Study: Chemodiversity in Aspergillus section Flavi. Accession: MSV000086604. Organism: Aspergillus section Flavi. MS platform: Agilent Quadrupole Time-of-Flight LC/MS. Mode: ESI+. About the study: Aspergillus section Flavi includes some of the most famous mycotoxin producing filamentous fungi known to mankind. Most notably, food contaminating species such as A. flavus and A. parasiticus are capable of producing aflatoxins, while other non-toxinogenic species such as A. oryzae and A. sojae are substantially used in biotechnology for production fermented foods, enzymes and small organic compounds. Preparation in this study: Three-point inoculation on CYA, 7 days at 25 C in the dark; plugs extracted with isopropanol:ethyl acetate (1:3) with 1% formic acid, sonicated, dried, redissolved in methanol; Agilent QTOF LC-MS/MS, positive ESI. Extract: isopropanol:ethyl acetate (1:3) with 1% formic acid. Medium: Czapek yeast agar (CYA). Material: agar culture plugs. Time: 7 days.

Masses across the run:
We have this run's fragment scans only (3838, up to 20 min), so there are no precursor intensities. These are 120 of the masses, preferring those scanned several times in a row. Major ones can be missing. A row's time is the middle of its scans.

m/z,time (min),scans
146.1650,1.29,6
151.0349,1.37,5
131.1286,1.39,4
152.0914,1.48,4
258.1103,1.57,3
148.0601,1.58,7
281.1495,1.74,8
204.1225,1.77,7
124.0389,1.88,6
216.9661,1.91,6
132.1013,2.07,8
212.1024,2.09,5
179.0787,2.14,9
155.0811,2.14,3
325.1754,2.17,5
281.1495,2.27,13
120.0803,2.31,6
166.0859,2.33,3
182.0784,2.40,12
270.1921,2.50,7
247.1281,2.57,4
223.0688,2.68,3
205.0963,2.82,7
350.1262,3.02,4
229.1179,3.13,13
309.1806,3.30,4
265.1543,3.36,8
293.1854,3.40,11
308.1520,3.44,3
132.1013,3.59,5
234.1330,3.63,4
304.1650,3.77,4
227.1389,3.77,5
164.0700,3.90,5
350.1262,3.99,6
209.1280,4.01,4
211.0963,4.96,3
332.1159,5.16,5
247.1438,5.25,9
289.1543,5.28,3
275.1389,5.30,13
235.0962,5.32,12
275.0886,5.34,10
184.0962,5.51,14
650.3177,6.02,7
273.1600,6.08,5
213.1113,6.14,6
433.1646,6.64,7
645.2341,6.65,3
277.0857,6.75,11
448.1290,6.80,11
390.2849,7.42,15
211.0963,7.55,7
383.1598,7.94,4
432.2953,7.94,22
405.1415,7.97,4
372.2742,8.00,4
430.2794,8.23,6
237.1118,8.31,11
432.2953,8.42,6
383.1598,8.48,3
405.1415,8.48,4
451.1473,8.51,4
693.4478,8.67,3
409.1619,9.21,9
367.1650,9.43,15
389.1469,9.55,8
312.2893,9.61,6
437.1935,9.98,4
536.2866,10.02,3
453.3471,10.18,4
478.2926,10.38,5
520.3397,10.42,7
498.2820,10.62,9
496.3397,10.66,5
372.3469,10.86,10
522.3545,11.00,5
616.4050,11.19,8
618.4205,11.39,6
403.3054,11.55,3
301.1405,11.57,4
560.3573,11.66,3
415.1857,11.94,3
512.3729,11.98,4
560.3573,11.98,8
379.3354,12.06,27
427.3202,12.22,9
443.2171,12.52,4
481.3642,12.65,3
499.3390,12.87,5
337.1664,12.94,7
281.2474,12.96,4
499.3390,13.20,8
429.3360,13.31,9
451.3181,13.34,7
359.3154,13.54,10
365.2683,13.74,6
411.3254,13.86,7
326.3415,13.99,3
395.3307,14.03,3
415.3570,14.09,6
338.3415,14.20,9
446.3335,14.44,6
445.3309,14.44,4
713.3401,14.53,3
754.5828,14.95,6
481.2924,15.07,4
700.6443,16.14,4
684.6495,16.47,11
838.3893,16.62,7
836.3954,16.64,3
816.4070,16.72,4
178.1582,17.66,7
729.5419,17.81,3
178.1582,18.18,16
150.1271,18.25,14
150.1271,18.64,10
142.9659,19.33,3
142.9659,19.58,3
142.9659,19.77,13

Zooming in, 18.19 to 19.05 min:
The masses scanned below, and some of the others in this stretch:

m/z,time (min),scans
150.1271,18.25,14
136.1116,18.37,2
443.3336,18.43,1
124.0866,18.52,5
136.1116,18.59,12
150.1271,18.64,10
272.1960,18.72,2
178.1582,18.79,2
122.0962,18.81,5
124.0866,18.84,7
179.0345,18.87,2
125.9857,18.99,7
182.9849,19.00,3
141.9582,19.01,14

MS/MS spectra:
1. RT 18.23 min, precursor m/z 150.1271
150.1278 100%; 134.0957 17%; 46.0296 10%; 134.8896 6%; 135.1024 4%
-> The ion is C10H16N+.

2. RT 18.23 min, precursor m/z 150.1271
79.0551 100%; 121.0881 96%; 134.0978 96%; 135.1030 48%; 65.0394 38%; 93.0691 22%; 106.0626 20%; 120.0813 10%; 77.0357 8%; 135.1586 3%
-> The ion is C10H16N+. This scan alone may not settle the call.

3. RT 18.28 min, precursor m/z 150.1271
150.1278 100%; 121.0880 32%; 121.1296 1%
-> The ion is C10H16N+. This scan alone may not settle the call.

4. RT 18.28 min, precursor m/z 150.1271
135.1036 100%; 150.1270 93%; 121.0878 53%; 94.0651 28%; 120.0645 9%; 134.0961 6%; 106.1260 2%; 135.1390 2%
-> The ion is C10H16N+.

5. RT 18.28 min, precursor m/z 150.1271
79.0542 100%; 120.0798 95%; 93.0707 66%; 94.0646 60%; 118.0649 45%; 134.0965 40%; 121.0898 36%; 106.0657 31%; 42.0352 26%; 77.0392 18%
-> Mass differences fit C4H8 to 94.0646. The ion is C10H16N+. This scan alone may not settle the call.

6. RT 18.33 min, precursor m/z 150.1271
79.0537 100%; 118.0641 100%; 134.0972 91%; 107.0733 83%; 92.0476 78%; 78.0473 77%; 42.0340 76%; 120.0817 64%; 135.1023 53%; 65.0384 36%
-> The ion is C10H16N+.

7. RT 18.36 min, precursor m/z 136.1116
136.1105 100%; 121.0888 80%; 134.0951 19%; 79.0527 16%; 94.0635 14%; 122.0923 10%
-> Mass differences fit C3H6 to 94.0635. The ion is C9H14N+. This scan alone may not settle the call.

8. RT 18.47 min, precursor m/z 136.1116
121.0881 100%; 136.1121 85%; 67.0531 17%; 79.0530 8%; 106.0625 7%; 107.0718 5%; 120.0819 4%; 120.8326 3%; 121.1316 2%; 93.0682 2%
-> The ion is C9H14N+. This scan alone may not settle the call.

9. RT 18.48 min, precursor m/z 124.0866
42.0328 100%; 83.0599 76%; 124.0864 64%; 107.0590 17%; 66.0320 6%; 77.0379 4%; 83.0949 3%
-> Mass differences fit NH3 to 107.0590. The ion is C6H10N3+. This scan alone may not settle the call.

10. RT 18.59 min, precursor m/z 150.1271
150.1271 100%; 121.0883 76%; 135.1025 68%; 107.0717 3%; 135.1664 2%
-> The ion is C10H16N+. This scan alone may not settle the call.

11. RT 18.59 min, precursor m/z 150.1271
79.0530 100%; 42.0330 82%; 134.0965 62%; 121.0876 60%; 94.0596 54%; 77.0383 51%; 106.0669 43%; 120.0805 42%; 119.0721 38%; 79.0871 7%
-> The ion is C10H16N+.

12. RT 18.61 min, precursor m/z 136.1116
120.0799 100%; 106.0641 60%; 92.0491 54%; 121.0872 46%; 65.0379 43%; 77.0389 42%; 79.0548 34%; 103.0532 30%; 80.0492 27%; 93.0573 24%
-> Mass differences fit C4H8 to 80.0492, C3H9N to 77.0389. The ion is C9H14N+. This scan alone may not settle the call.

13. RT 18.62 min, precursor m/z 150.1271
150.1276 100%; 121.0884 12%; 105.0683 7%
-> Mass differences fit C2H7N to 105.0683. The ion is C10H16N+. This scan alone may not settle the call.

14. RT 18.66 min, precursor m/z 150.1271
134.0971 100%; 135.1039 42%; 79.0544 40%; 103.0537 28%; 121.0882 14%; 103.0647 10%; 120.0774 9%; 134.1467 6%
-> The ion is C10H16N+. This scan alone may not settle the call.

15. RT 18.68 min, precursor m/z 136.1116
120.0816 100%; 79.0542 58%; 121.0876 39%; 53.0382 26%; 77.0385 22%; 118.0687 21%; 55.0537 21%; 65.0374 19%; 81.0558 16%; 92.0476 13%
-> Mass differences fit C3H9N to 77.0385. The ion is C9H14N+. This scan alone may not settle the call.

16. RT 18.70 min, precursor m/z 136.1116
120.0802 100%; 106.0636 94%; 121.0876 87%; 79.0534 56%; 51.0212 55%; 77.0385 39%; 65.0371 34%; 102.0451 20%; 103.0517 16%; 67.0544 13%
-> Mass differences fit C3H9N to 77.0385. The ion is C9H14N+. This scan alone may not settle the call.

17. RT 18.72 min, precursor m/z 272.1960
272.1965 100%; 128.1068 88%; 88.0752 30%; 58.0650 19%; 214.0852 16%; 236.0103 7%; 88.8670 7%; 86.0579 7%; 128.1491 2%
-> By mass alone: 128.1068 C7H14NO+, 88.0752 C4H10NO+, 58.0650 C3H8N+. Formula candidates: C13H26N3O3+ 0.38. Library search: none.

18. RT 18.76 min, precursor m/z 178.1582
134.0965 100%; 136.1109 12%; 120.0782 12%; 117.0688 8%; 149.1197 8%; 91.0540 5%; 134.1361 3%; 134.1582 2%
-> Mass differences fit C3H6 to 136.1109. Ion C12H20N+, likely [M+H]+ of C12H19N; structure open.

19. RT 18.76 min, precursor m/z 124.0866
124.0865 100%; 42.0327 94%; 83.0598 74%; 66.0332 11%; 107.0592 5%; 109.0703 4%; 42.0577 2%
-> The ion is C6H10N3+. This scan alone may not settle the call.

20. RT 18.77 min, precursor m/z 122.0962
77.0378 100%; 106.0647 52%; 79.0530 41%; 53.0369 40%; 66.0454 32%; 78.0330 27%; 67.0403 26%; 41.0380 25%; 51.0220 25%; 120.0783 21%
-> Mass differences fit C2H7N to 77.0378. Ion C8H12N+, likely [M+H]+ of C8H11N; structure open. This scan alone may not settle the call.
Chance of each structure for C8H11N [M+H]+: 2,4,6-Trimethylpyridine, Cc1cc(C)nc(C)c1, p=0.28; 2,3,5-Trimethylpyridine, Cc1cnc(C)c(C)c1, p=0.08; 2,3,6-trimethylpyridine, Cc1ccc(C)c(C)n1, p=0.08; 2,4,5-trimethylpyridine, Cc1cc(C)c(C)cn1, p=0.03; something else, p=0.53

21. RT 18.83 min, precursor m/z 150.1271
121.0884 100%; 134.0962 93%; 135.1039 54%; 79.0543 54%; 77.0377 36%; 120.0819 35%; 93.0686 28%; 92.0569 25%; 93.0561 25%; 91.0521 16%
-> The ion is C10H16N+. This scan alone may not settle the call.

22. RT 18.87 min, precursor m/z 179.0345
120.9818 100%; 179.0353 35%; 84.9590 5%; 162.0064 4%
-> Reads as inorganic or metal-containing ion.

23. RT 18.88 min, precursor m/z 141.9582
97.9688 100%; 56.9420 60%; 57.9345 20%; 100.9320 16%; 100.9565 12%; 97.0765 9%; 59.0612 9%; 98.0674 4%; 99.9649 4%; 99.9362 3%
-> Reads as inorganic or metal-containing ion.

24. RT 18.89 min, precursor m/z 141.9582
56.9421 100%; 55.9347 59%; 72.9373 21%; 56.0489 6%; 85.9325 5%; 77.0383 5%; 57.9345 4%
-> Reads as inorganic or metal-containing ion.

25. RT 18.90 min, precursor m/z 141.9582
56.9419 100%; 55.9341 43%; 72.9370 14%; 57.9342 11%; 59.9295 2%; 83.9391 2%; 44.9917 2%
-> Reads as inorganic or metal-containing ion.

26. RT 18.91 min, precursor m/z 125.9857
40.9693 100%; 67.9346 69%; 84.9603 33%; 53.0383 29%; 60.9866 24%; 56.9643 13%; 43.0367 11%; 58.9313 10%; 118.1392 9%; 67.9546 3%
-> Reads as inorganic or metal-containing ion.

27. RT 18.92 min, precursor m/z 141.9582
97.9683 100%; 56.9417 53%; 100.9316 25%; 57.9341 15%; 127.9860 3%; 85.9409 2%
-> Reads as inorganic or metal-containing ion.

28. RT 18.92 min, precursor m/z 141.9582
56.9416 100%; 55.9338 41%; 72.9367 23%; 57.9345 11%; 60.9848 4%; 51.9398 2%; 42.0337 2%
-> Reads as inorganic or metal-containing ion.

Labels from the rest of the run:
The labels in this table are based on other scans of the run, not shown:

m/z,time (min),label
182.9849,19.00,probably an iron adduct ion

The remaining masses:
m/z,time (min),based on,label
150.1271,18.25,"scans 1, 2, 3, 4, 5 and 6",probably C10H16N+
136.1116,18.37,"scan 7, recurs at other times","probably C9H14N+ (perhaps background, or a peak's tail)"
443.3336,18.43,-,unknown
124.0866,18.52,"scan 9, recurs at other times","probably C6H10N3+ (perhaps background, or a peak's tail)"
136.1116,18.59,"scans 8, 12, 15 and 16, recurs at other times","probably C9H14N+ (perhaps background, or a peak's tail)"
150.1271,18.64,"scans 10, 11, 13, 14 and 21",probably C10H16N+
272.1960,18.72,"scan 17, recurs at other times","unknown (perhaps background, or a peak's tail)"
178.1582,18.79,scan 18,probably C12H19N [M+H]+
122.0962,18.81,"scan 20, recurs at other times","probably C8H11N [M+H]+ (perhaps background, or a peak's tail)"
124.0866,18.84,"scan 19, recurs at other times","probably C6H10N3+ (perhaps background, or a peak's tail)"
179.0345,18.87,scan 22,probably an inorganic or metal-containing ion
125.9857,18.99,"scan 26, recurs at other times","probably an inorganic or metal-containing ion (perhaps background, or a peak's tail)"
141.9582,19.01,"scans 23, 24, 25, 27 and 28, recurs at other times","probably an inorganic or metal-containing ion (perhaps background, or a peak's tail)"